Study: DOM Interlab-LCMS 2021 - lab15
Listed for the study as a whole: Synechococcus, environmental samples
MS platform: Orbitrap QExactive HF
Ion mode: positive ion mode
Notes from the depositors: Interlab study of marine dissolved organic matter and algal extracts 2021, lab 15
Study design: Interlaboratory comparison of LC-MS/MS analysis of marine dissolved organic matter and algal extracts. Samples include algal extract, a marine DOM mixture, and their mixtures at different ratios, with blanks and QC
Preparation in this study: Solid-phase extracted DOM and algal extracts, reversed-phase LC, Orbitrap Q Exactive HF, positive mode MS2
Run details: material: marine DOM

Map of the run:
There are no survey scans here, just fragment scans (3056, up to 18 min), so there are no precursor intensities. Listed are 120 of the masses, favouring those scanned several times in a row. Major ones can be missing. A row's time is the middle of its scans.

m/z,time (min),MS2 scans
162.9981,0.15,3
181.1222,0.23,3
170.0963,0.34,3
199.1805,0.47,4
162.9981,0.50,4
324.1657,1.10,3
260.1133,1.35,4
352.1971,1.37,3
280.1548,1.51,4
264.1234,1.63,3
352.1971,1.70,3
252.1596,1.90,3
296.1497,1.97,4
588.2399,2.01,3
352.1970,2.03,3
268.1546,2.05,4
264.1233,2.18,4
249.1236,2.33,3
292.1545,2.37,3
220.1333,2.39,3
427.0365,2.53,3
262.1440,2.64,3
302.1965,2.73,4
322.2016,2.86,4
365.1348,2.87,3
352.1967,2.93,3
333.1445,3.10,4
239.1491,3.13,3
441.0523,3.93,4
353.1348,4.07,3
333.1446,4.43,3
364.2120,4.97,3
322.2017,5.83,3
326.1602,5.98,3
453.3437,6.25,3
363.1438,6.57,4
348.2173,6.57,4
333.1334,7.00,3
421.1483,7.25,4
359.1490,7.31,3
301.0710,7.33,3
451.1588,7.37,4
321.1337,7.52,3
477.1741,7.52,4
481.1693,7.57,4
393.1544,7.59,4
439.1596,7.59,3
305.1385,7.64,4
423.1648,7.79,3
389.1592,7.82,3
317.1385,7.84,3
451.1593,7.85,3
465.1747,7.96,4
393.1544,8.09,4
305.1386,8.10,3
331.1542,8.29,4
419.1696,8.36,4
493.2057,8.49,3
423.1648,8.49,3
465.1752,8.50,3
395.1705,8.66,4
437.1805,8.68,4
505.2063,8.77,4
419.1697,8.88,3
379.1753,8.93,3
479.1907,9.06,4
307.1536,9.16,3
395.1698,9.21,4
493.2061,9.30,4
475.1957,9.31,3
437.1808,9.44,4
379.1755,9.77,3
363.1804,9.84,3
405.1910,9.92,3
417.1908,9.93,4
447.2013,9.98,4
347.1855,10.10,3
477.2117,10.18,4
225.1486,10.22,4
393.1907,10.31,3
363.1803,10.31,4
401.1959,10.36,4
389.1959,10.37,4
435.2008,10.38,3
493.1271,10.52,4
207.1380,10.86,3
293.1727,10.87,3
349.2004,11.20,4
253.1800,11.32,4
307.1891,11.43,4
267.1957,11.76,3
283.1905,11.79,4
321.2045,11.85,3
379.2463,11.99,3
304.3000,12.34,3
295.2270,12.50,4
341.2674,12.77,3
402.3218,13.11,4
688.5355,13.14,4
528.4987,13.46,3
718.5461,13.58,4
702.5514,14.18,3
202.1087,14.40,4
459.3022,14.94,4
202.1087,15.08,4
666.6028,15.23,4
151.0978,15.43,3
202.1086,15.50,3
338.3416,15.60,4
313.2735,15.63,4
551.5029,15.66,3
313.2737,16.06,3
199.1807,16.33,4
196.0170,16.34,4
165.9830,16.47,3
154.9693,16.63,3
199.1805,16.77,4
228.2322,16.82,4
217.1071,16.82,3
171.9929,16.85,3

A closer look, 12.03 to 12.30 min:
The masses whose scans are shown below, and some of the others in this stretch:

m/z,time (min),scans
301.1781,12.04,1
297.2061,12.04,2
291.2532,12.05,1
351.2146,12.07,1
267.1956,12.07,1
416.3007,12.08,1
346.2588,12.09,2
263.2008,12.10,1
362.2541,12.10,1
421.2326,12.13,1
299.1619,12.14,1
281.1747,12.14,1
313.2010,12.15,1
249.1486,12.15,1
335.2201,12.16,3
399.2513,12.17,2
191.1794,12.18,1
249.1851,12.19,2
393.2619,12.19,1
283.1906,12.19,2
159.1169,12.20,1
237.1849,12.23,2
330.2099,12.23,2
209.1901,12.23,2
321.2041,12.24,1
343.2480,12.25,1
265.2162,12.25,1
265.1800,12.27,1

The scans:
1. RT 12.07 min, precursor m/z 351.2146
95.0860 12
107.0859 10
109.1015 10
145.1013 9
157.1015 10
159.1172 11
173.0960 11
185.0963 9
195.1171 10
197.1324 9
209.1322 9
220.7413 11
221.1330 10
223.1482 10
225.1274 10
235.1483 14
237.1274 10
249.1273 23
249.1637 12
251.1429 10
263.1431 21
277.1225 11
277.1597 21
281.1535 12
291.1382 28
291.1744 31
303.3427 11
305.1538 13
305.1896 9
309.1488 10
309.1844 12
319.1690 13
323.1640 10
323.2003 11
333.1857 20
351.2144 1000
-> Tentative composition C18H32NaO5+. This spectrum alone may not be enough to confirm it.

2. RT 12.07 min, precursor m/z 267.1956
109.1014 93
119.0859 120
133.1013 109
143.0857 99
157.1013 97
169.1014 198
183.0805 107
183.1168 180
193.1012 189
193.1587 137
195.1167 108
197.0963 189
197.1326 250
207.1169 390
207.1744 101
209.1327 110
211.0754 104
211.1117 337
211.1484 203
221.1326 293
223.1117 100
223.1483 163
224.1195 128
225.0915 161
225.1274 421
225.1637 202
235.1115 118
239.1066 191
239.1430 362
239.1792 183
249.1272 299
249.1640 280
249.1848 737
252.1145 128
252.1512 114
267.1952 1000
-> Ion C16H27O3+, likely [M+H]+ of C16H26O3; structure open.

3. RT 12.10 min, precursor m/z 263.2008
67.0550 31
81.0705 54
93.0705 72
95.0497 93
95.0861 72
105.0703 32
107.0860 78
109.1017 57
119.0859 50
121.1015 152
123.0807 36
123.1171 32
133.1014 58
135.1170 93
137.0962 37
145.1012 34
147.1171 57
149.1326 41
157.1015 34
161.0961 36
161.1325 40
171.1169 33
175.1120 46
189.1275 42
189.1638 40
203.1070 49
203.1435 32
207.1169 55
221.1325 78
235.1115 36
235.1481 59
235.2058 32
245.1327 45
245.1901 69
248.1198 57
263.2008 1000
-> Composition C17H27O2+; not identified further.
Peak formulas, by exact mass:
- 67.0550: C5H7+
- 81.0705: C6H9+
- 93.0705: C7H9+
- 95.0497: C6H7O+
- 95.0861: C7H11+
- 105.0703: C8H9+
- 107.0860: C8H11+
- 109.1017: C8H13+
- 119.0859: C9H11+
- 121.1015: C9H13+
- 123.0807: C8H11O+
- 123.1171: C9H15+
- 133.1014: C10H13+
- 135.1170: C10H15+
- 137.0962: C9H13O+
- 145.1012: C11H13+
- 147.1171: C11H15+
- 149.1326: C11H17+
- 161.0961: C11H13O+
- 161.1325: C12H17+
- 175.1120: C12H15O+
- 189.1275: C13H17O+
- 189.1638: C14H21+
- 203.1435: C14H19O+
- 235.2058: C16H27O+
- 245.1901: C17H25O+
- 263.2008: C17H27O2+ (precursor)

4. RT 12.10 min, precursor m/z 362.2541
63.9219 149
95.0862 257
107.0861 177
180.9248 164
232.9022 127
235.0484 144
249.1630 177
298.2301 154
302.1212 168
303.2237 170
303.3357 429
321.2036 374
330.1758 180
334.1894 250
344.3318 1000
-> Small ions: 107.0861 C8H11+, 95.0862 C7H11+. Formula: undetermined. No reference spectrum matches.

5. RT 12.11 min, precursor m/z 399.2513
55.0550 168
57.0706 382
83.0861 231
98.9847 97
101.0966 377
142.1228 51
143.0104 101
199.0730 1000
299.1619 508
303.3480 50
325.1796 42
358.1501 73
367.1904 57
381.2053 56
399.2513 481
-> [M+H]+ of C18H39O7P: Tri(butoxyethyl)phosphate, CCCCOCCOP(=O)(OCCOCCCC)OCCOCCCC.
Peak formulas, by exact mass:
- 55.0550: C4H7+
- 57.0706: C4H9+ (piece *CCCC)
- 83.0861: C6H11+
- 98.9847: H4O4P+
- 101.0966: C6H13O+ (piece *CCOCCCC)
- 143.0104: C2H8O5P+
- 199.0730: C6H16O5P+
- 299.1619: C12H28O6P+ (piece *OP(=O)(OCCOCCCC)OCCOCCCC)
- 325.1796: C14H30O6P+ (piece *CCOP(=O)(OCCOCCCC)OCCOCCCC)
- 399.2513: C18H40O7P+ (precursor)
Possible structures for C18H39O7P [M+H]+ (probability):
- Tri(butoxyethyl)phosphate, CCCCOCCOP(=O)(OCCOCCCC)OCCOCCCC, p=0.94
- not listed, p=0.06

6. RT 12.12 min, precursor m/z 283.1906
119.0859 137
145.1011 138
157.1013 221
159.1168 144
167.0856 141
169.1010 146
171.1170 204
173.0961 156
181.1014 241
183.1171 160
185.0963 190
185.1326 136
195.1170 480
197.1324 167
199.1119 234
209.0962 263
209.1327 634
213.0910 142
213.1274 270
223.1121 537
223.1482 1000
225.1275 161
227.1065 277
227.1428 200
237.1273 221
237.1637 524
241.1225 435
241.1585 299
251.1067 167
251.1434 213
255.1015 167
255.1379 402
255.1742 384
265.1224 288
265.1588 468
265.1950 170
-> Composition C16H27O4+; not identified further. This ion alone may not settle the call.

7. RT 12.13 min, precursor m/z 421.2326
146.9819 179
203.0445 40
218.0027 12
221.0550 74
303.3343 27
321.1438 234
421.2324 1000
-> Comes out with scan 5, and together they fit one molecule, C18H39O7P, as [M+H]+ there and [M+Na]+ here. The ion is then C18H39NaO7P+.
Peak formulas, by exact mass:
- 146.9819: C2H5NaO4P+
- 203.0445: C6H13NaO4P+
- 221.0550: C6H15NaO5P+
- 321.1438: C12H27NaO6P+
- 421.2324: C18H39NaO7P+ (precursor)
Possible structures for C18H39O7P [M+Na]+ (probability):
- Tri(butoxyethyl)phosphate, CCCCOCCOP(=O)(OCCOCCCC)OCCOCCCC, p=0.17
- not listed, p=0.83

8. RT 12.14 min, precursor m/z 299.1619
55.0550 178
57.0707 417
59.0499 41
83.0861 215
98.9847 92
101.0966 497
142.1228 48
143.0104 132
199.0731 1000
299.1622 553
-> [M+H]+ of Bis(2-butoxyethyl) hydrogen phosphate (C12H27O6P); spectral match. CCCCOCCOP(=O)(O)OCCOCCCC.
Peak formulas, by exact mass:
- 55.0550: C4H7+
- 57.0707: C4H9+ (piece *CCCC)
- 59.0499: C3H7O+
- 83.0861: C6H11+
- 98.9847: H4O4P+
- 101.0966: C6H13O+ (piece *CCOCCCC)
- 143.0104: C2H8O5P+
- 199.0731: C6H16O5P+ (piece *OP(=O)(O)OCCOCCCC)
- 299.1622: C12H28O6P+ (precursor)

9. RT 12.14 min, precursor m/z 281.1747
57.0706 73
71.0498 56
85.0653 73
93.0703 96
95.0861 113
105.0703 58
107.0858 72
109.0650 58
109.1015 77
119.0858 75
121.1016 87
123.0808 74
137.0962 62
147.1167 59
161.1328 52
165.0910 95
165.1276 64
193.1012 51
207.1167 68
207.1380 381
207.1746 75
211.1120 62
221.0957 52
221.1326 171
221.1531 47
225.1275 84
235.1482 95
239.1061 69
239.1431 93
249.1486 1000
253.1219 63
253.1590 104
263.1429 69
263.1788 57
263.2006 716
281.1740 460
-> Composition C16H25O4+; not identified further.
Peak formulas, by exact mass:
- 57.0706: C4H9+
- 71.0498: C4H7O+
- 85.0653: C5H9O+
- 93.0703: C7H9+
- 95.0861: C7H11+
- 105.0703: C8H9+
- 107.0858: C8H11+
- 109.0650: C7H9O+
- 109.1015: C8H13+
- 119.0858: C9H11+
- 121.1016: C9H13+
- 123.0808: C8H11O+
- 137.0962: C9H13O+
- 147.1167: C11H15+
- 161.1328: C12H17+
- 165.0910: C10H13O2+
- 165.1276: C11H17O+
- 193.1012: C15H13+
- 207.1380: C13H19O2+
- 207.1746: C14H23O+
- 211.1120: C15H15O+
- 249.1486: C15H21O3+
- 281.1740: C16H25O4+ (precursor)

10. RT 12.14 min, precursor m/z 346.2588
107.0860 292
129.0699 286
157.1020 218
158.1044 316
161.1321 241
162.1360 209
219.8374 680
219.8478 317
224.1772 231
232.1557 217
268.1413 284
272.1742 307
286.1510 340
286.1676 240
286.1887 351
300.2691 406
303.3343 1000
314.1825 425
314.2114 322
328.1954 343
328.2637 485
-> Small ions: 157.1020 C12H13+, 129.0699 C10H9+, 107.0860 C8H11+. Formula: undetermined. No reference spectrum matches.

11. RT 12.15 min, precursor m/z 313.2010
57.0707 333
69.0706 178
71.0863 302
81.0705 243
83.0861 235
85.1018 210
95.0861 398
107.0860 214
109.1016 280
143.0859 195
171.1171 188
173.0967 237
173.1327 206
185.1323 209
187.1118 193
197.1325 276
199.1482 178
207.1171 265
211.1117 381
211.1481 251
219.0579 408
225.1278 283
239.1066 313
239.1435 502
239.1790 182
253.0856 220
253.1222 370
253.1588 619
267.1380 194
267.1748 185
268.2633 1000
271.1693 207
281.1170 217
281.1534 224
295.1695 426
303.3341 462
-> Tentative composition C17H29O5+.

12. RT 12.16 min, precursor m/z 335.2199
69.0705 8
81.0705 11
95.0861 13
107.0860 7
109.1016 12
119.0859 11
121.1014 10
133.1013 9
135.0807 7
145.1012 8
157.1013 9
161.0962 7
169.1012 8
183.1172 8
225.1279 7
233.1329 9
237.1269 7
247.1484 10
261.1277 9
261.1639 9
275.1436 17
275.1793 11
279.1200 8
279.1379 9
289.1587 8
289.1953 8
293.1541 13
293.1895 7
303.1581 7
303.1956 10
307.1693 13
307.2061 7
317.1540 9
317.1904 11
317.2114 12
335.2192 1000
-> Tentative composition C18H32NaO4+. This ion alone may not settle the call.

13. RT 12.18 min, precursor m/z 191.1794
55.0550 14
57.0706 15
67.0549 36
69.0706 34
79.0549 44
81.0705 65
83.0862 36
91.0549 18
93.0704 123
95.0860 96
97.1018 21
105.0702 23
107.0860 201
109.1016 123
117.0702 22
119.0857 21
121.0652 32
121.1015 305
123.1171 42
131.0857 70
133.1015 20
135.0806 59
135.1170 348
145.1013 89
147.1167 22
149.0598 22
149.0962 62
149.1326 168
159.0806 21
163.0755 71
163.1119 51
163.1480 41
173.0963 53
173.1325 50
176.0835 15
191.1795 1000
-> Composition C14H23+; not identified further.
Peak formulas, by exact mass:
- 55.0550: C4H7+
- 57.0706: C4H9+
- 67.0549: C5H7+
- 69.0706: C5H9+
- 79.0549: C6H7+
- 81.0705: C6H9+
- 83.0862: C6H11+
- 91.0549: C7H7+
- 93.0704: C7H9+
- 95.0860: C7H11+
- 97.1018: C7H13+
- 105.0702: C8H9+
- 107.0860: C8H11+
- 109.1016: C8H13+
- 119.0857: C9H11+
- 121.1015: C9H13+
- 123.1171: C9H15+
- 133.1015: C10H13+
- 135.1170: C10H15+
- 147.1167: C11H15+
- 149.1326: C11H17+
- 163.1480: C12H19+
- 191.1795: C14H23+ (precursor)

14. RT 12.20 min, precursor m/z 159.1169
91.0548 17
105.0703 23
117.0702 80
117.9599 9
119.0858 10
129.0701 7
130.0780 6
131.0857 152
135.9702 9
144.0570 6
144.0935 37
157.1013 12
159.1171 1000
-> Composition C12H15+; not identified further.
Peak formulas, by exact mass:
- 91.0548: C7H7+
- 105.0703: C8H9+
- 117.0702: C9H9+
- 119.0858: C9H11+
- 129.0701: C10H9+
- 131.0857: C10H11+
- 144.0935: C11H12+•
- 159.1171: C12H15+ (precursor)

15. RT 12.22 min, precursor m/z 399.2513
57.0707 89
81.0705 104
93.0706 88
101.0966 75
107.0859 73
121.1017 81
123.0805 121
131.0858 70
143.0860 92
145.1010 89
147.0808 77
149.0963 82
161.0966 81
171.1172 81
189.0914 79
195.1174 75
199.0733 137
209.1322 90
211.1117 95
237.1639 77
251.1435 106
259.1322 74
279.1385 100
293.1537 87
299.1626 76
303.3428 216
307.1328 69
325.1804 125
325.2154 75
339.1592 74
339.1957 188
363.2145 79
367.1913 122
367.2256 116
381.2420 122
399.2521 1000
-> Tentative composition C23H36NaO4+.
Peak formulas, by exact mass:
- 57.0707: C4H9+
- 81.0705: C6H9+
- 93.0706: C7H9+
- 101.0966: C6H13O+
- 107.0859: C8H11+
- 121.1017: C9H13+
- 123.0805: C8H11O+
- 131.0858: C10H11+
- 143.0860: C11H11+
- 145.1010: C11H13+
- 147.0808: C10H11O+
- 149.0963: C10H13O+
- 161.0966: C11H13O+
- 171.1172: C13H15+
- 189.0914: C12H13O2+
- 195.1174: C15H15+
- 199.0733: C11H12NaO2+
- 209.1322: C16H17+
- 211.1117: C15H15O+
- 259.1322: C14H20NaO3+
- 299.1626: C17H24NaO3+
- 325.2154: C20H30NaO2+
- 367.2256: C22H32NaO3+
- 381.2420: C23H34NaO3+
- 399.2521: C23H36NaO4+ (precursor)

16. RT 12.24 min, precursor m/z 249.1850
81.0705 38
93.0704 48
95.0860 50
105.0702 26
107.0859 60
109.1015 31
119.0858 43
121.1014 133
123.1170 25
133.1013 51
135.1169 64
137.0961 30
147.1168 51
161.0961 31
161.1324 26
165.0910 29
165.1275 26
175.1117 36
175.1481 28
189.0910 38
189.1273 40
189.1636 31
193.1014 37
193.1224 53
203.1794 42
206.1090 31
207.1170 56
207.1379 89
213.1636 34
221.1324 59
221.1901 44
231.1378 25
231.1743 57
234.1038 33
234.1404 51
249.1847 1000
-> Composition C16H25O2+; not identified further.
Peak formulas, by exact mass:
- 81.0705: C6H9+
- 93.0704: C7H9+
- 95.0860: C7H11+
- 105.0702: C8H9+
- 107.0859: C8H11+
- 109.1015: C8H13+
- 119.0858: C9H11+
- 121.1014: C9H13+
- 123.1170: C9H15+
- 133.1013: C10H13+
- 135.1169: C10H15+
- 137.0961: C9H13O+
- 147.1168: C11H15+
- 161.0961: C11H13O+
- 161.1324: C12H17+
- 165.0910: C10H13O2+
- 165.1275: C11H17O+
- 175.1117: C12H15O+
- 175.1481: C13H19+
- 189.1273: C13H17O+
- 189.1636: C14H21+
- 193.1224: C12H17O2+
- 203.1794: C15H23+
- 207.1379: C13H19O2+
- 213.1636: C16H21+
- 221.1901: C15H25O+
- 231.1743: C16H23O+
- 249.1847: C16H25O2+ (precursor)

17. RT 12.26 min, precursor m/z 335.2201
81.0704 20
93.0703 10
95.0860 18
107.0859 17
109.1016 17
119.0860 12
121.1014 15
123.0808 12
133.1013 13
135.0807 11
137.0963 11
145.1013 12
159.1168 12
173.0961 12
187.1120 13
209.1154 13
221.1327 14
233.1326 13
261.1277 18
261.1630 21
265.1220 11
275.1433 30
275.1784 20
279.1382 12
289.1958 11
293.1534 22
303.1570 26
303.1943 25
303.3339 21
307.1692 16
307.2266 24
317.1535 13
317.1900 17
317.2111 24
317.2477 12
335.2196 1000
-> Tentative composition C18H32NaO4+.

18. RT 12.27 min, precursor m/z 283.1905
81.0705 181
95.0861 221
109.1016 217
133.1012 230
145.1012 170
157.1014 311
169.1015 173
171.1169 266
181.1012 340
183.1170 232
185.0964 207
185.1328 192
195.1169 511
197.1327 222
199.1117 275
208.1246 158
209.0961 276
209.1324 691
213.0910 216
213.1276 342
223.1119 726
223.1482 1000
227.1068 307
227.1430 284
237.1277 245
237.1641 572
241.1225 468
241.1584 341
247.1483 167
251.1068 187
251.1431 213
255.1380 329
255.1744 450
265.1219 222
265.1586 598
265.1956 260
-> Tentative composition C16H27O4+. This ion alone may not settle the call.

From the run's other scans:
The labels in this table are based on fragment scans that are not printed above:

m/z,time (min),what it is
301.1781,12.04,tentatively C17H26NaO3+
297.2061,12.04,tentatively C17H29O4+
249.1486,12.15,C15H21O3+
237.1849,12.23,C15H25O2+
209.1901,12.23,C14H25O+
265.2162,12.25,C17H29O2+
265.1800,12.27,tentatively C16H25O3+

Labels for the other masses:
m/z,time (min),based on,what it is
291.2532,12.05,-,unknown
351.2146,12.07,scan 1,tentatively C18H32NaO5+
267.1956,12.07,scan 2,probably C16H26O3 [M+H]+
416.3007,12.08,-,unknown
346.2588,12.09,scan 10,unknown
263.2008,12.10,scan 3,C17H27O2+
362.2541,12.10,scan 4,unknown
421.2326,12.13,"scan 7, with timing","probably [M+Na]+ of the molecule that gives 399.2513 (Tri(butoxyethyl)phosphate), usually a lab contaminant"
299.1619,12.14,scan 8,"putatively Bis(2-butoxyethyl) hydrogen phosphate, C12H27O6P [M+H]+, usually a lab contaminant"
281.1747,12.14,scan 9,C16H25O4+
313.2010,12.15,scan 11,tentatively C17H29O5+
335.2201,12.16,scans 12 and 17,tentatively C18H32NaO4+
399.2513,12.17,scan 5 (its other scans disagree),"Tri(butoxyethyl)phosphate, C18H39O7P [M+H]+, usually a lab contaminant"
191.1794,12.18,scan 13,C14H23+
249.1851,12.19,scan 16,C16H25O2+
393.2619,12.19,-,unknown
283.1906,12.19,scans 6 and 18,probably C16H27O4+
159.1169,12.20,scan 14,C12H15+
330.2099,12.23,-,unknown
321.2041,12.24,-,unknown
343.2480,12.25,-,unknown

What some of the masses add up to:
- At 12.17 min, 2 masses probably come from one molecule, Tri(butoxyethyl)phosphate (C18H39O7P), usually a lab contaminant: 399.2513 [M+H]+ and 421.2326 [M+Na]+.